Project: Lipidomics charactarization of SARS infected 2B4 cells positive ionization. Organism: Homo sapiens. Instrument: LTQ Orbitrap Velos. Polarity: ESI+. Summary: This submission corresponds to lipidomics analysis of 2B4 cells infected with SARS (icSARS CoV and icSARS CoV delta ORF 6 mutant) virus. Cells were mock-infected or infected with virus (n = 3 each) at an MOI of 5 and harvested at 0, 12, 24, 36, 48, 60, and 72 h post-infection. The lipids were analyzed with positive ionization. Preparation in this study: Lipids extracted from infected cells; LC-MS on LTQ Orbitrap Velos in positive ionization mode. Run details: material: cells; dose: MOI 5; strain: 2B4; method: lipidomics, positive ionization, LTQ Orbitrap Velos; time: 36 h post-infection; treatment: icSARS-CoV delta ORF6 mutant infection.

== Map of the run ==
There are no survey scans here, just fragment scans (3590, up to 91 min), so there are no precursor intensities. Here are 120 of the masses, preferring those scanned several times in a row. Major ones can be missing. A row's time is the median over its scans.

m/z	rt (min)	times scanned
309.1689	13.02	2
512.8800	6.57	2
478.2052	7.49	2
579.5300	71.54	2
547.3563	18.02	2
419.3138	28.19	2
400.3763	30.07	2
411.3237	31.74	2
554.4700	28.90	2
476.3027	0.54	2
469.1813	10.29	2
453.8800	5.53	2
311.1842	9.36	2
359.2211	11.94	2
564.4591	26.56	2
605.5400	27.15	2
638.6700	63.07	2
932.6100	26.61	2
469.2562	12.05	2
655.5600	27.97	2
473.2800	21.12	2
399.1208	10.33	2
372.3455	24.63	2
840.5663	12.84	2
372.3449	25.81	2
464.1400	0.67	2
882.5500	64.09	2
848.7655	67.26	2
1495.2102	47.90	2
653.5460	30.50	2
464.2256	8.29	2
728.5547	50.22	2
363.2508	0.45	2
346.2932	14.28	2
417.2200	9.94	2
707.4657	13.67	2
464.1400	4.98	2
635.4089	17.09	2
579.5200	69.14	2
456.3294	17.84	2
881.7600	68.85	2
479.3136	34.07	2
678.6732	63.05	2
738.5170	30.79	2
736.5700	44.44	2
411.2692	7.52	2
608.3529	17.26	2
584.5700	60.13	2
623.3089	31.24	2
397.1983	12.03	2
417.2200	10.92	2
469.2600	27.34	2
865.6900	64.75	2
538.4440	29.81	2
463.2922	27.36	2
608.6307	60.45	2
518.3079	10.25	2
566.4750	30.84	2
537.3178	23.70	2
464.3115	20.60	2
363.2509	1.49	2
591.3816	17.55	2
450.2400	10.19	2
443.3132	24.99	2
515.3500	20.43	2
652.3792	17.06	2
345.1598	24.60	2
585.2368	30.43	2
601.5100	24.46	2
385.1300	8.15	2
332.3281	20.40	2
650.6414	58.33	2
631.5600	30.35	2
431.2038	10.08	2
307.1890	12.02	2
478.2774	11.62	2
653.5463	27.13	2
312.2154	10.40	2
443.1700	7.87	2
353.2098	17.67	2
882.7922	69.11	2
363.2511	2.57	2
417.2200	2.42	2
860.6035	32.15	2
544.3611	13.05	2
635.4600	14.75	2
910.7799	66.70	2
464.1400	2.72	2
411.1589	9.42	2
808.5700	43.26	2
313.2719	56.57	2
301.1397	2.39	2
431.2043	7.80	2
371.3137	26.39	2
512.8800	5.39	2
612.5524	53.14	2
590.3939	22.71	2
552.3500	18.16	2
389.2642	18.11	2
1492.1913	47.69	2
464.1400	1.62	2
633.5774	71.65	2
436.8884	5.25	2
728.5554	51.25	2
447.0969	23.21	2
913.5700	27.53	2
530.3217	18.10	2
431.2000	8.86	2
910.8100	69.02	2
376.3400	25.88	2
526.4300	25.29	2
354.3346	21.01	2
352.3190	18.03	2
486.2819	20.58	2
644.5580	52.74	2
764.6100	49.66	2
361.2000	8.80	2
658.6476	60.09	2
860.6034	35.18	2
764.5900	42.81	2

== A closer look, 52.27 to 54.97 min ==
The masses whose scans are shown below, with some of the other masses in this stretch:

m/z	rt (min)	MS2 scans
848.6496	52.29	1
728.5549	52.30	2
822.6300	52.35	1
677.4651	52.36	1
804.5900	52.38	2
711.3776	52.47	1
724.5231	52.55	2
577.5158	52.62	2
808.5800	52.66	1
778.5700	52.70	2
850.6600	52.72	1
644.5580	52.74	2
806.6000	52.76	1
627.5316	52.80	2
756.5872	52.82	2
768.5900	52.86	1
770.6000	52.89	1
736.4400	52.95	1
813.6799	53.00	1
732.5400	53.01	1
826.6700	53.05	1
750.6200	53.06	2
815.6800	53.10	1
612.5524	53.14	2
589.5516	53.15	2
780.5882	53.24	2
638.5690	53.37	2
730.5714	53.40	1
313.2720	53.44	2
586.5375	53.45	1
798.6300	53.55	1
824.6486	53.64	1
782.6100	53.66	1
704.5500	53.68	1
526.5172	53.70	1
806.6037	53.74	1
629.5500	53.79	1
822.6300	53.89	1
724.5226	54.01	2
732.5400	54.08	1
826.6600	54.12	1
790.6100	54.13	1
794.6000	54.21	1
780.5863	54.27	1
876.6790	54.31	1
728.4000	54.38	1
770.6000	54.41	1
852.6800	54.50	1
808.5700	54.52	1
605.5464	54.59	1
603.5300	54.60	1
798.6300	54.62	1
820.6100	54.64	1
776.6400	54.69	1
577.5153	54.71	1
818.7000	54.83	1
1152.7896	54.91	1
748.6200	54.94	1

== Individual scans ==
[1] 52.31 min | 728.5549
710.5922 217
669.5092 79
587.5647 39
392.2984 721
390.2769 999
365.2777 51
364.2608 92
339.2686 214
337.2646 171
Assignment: Ion formula probably C41H79NO7P+. Likely class: Glycerophospholipids. This scan alone may not settle the call.
Annotated peaks: 390.2769 C27H36NO+

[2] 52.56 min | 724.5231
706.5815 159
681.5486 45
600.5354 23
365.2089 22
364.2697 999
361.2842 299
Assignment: Ion formula probably C41H75NO7P+. This scan alone may not settle the call.

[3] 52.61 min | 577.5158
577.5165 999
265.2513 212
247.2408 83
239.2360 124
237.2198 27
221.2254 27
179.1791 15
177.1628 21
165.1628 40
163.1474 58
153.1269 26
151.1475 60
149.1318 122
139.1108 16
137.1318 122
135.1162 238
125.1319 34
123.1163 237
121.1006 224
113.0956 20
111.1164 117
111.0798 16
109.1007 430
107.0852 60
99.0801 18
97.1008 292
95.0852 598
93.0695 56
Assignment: The ion is C37H69O4+.
Annotated peaks: 577.5165 C37H69O4+ (precursor) | 265.2513 C18H33O+ | 247.2408 C18H31+ | 239.2360 C16H31O+ | 237.2198 C16H29O+ | 221.2254 C16H29+ | 165.1628 C12H21+ | 163.1474 C12H19+ | 153.1269 C10H17O+ | 151.1475 C11H19+ | 149.1318 C11H17+ | 137.1318 C10H17+ | 135.1162 C10H15+ | 125.1319 C9H17+ | 123.1163 C9H15+ | 121.1006 C9H13+ | 111.1164 C8H15+ | 109.1007 C8H13+ | 107.0852 C8H11+ | 97.1008 C7H13+ | 95.0852 C7H11+ | 93.0695 C7H9+

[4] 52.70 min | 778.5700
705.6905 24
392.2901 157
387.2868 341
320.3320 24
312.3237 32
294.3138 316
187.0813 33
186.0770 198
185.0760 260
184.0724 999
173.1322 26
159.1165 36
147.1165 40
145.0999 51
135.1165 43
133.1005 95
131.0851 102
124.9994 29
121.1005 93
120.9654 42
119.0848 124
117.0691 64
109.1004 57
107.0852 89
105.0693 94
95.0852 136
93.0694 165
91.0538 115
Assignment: The ion is C45H81NO7P+.
Annotated peaks: 392.2901 C20H43NO4P+ | 387.2868 C25H39O3+ | 294.3138 C20H40N+ | 184.0724 C5H15NO4P+ | 145.0999 C11H13+ | 135.1165 C10H15+ | 133.1005 C10H13+ | 131.0851 C10H11+ | 121.1005 C9H13+ | 119.0848 C9H11+ | 117.0691 C9H9+ | 109.1004 C8H13+ | 107.0852 C8H11+ | 105.0693 C8H9+ | 95.0852 C7H11+ | 93.0694 C7H9+ | 91.0538 C7H7+

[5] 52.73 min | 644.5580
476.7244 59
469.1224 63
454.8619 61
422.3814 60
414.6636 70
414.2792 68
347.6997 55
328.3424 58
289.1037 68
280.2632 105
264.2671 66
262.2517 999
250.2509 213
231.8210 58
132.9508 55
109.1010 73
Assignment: Ion formula probably C41H74NO4+. This scan alone may not settle the call.
Annotated peaks: 280.2632 C18H34NO+ | 264.2671 C18H34N+ | 262.2517 C18H32N+ | 250.2509 C17H32N+ | 109.1010 C8H13+

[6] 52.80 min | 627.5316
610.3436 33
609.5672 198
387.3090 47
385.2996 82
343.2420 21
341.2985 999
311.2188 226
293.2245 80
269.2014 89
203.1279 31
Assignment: The ion is C41H71O4+. This scan alone may not settle the call. Much of the strong signal is not assigned to this ion.

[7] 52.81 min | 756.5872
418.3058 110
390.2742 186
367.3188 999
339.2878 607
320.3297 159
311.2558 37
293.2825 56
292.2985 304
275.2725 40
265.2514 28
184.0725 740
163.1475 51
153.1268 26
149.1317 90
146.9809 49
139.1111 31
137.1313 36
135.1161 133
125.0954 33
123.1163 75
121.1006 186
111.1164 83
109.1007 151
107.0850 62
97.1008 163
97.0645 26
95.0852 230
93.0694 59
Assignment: The ion is C43H83NO7P+.
Annotated peaks: 418.3058 C22H45NO4P+ | 390.2742 C20H41NO4P+ | 367.3188 C23H43O3+ | 339.2878 C21H39O3+ | 320.3297 C22H42N+ | 293.2825 C20H37O+ | 292.2985 C20H38N+ | 275.2725 C20H35+ | 184.0725 C5H15NO4P+ | 163.1475 C12H19+ | 149.1317 C11H17+ | 135.1161 C10H15+ | 123.1163 C9H15+ | 121.1006 C9H13+ | 111.1164 C8H15+ | 109.1007 C8H13+ | 107.0850 C8H11+ | 97.1008 C7H13+ | 95.0852 C7H11+ | 93.0694 C7H9+

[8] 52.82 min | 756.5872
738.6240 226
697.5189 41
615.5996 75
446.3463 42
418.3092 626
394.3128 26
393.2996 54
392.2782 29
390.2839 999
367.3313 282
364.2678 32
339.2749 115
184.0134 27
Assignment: Ion formula probably C43H83NO7P+. This scan alone may not settle the call.

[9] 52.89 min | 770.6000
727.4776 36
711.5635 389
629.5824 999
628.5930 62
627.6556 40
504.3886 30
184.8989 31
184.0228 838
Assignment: Tentatively the lipid PE O-37:0 (C42H86NO7P, [M+Na]+). This ion alone may not settle the call.
Annotated peaks: 629.5824 C40H78NaO3+

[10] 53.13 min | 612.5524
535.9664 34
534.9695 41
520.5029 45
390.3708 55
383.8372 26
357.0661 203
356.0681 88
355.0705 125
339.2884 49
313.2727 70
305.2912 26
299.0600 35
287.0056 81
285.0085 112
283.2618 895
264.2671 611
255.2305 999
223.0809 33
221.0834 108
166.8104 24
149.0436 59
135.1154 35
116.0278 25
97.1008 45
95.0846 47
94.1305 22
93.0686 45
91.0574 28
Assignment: The ion is C37H74NO5+.
Annotated peaks: 339.2884 C21H39O3+ | 313.2727 C19H37O3+ | 283.2618 C18H35O2+ | 264.2671 C18H34N+ | 255.2305 C16H31O2+ | 149.0436 C5H9O5+ | 97.1008 C7H13+ | 95.0846 C7H11+ | 93.0686 C7H9+

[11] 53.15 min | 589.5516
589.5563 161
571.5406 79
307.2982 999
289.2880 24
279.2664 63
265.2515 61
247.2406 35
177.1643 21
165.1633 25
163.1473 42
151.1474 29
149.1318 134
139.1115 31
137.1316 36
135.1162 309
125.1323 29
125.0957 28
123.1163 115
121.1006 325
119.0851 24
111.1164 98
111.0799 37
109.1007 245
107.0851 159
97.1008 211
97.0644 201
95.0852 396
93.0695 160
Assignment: The ion is C39H73O3+.
Annotated peaks: 589.5563 C39H73O3+ (precursor) | 571.5406 C39H71O2+ | 307.2982 C21H39O+ | 279.2664 C19H35O+ | 265.2515 C18H33O+ | 163.1473 C12H19+ | 149.1318 C11H17+ | 135.1162 C10H15+ | 123.1163 C9H15+ | 121.1006 C9H13+ | 111.1164 C8H15+ | 109.1007 C8H13+ | 107.0851 C8H11+ | 97.1008 C7H13+ | 97.0644 C6H9O+ | 95.0852 C7H11+ | 93.0695 C7H9+

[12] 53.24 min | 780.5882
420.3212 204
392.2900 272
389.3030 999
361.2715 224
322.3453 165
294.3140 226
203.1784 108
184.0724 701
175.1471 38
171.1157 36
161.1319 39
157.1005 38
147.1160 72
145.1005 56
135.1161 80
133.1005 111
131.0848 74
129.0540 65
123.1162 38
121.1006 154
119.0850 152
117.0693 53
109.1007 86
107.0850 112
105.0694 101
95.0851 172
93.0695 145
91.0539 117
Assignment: The ion is C45H83NO7P+.
Annotated peaks: 420.3212 C22H47NO4P+ | 392.2900 C20H43NO4P+ | 389.3030 C25H41O3+ | 361.2715 C23H37O3+ | 322.3453 C22H44N+ | 294.3140 C20H40N+ | 203.1784 C15H23+ | 184.0724 C5H15NO4P+ | 147.1160 C11H15+ | 145.1005 C11H13+ | 135.1161 C10H15+ | 133.1005 C10H13+ | 131.0848 C10H11+ | 129.0540 C6H9O3+ | 121.1006 C9H13+ | 119.0850 C9H11+ | 117.0693 C9H9+ | 109.1007 C8H13+ | 107.0850 C8H11+ | 105.0694 C8H9+ | 95.0851 C7H11+ | 93.0695 C7H9+ | 91.0539 C7H7+

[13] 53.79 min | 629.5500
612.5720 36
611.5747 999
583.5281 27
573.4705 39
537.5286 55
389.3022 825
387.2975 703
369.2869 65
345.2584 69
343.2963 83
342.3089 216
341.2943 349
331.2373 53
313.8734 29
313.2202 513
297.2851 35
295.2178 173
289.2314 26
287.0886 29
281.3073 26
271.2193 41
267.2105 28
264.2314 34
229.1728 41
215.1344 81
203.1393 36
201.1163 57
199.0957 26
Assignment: Ion formula probably C41H73O4+. This scan alone may not settle the call. Much of the strong signal is not assigned to this ion.

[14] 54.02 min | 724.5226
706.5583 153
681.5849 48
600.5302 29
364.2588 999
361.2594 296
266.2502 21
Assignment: Ion formula probably C41H75NO7P+.
Annotated peaks: 364.2588 C18H39NO4P+ | 361.2594 C22H35NO3+•

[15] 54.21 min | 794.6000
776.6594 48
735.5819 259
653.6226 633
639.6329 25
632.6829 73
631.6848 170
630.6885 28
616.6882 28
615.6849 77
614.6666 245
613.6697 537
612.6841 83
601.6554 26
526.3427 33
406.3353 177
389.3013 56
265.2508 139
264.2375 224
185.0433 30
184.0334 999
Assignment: The ion is C46H85NO7P+. This scan alone may not settle the call. Much of the strong signal is not assigned to this ion.

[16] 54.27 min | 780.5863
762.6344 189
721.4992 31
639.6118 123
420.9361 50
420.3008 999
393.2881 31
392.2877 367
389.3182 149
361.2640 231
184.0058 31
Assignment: Ion formula probably C45H83NO7P+.
Annotated peaks: 389.3182 C29H41+

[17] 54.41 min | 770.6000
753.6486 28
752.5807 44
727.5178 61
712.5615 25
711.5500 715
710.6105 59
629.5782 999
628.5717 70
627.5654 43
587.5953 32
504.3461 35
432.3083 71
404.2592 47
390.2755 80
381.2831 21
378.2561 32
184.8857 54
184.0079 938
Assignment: Ion formula probably C44H85NO7P+.
Annotated peaks: 711.5500 C41H78NO6P+• | 390.2755 C20H41NO4P+

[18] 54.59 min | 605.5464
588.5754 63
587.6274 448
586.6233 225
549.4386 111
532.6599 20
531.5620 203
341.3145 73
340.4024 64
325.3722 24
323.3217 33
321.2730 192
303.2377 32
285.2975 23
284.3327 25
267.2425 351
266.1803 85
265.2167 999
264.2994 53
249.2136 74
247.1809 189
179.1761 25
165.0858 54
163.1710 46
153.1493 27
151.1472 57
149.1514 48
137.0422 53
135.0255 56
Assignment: The ion is C39H73O4+. This scan alone may not settle the call.

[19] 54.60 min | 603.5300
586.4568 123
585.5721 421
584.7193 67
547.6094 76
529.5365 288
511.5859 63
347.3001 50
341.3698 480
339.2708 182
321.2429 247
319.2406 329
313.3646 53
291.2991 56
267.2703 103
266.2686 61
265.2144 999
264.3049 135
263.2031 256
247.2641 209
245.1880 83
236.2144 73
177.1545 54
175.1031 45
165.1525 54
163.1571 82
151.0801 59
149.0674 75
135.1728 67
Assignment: Ion formula probably C39H71O4+. This scan alone may not settle the call.

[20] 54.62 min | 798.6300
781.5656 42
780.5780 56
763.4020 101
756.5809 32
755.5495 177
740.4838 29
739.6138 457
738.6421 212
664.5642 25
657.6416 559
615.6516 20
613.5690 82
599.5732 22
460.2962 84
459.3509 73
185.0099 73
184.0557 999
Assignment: Ion formula probably C44H90NNaO7P+. This ion alone may not settle the call.

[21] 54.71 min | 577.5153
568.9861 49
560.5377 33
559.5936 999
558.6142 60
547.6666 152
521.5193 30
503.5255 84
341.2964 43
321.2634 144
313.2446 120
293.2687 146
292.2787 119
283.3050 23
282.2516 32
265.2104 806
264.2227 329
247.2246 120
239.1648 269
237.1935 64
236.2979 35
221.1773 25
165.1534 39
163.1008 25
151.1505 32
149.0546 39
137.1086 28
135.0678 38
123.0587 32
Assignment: The ion is C37H69O4+. This scan alone may not settle the call. Much of the strong signal is not assigned to this ion.

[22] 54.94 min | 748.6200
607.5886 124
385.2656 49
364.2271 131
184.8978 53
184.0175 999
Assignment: Ion formula probably C42H87NO7P+. This scan alone may not settle the call.

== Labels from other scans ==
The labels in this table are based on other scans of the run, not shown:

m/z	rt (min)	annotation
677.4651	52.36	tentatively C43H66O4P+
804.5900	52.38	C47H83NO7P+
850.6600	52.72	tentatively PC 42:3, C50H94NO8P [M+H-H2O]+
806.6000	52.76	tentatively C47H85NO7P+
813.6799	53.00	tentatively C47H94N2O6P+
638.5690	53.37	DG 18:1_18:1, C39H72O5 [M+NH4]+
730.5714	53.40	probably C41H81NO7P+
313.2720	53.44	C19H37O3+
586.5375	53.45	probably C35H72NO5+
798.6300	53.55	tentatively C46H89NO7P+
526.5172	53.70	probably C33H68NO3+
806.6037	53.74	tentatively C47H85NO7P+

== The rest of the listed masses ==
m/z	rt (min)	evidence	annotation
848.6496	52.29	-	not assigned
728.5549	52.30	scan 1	tentatively C41H79NO7P+
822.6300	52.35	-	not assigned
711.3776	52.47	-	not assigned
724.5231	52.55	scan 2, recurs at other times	tentatively C41H75NO7P+ (perhaps background, or a peak's tail)
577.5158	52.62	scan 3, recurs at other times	C37H69O4+ (perhaps background, or a peak's tail)
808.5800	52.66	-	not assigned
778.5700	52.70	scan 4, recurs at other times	C45H81NO7P+ (perhaps background, or a peak's tail)
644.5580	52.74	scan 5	tentatively C41H74NO4+
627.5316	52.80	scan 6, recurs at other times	probably C41H71O4+ (the spectrum may be mixed) (perhaps background, or a peak's tail)
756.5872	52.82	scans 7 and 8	C43H83NO7P+
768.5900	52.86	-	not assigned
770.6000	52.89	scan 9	tentatively PE O-37:0, C42H86NO7P [M+Na]+
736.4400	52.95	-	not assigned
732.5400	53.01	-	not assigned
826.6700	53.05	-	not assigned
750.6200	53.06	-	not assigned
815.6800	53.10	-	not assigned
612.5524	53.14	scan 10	C37H74NO5+
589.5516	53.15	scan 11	C39H73O3+
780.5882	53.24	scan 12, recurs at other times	C45H83NO7P+ (perhaps background, or a peak's tail)
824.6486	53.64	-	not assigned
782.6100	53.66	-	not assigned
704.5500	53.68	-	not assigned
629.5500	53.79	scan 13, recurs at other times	tentatively C41H73O4+ (the spectrum may be mixed) (perhaps background, or a peak's tail)
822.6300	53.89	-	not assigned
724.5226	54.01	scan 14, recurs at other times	tentatively C41H75NO7P+ (perhaps background, or a peak's tail)
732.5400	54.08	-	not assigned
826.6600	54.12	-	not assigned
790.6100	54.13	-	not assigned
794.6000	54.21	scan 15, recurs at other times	probably C46H85NO7P+ (the spectrum may be mixed) (perhaps background, or a peak's tail)
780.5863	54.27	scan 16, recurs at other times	tentatively C45H83NO7P+ (perhaps background, or a peak's tail)
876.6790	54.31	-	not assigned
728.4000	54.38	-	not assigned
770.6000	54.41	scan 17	tentatively C44H85NO7P+
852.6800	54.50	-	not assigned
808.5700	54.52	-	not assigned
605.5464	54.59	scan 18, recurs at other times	probably C39H73O4+ (perhaps background, or a peak's tail)
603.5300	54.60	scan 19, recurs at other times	tentatively C39H71O4+ (perhaps background, or a peak's tail)
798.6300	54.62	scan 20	tentatively C44H90NNaO7P+
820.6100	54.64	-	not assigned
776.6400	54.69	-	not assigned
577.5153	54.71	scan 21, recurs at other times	probably C37H69O4+ (the spectrum may be mixed) (perhaps background, or a peak's tail)
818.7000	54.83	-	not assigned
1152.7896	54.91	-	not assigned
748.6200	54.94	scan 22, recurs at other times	tentatively C42H87NO7P+ (perhaps background, or a peak's tail)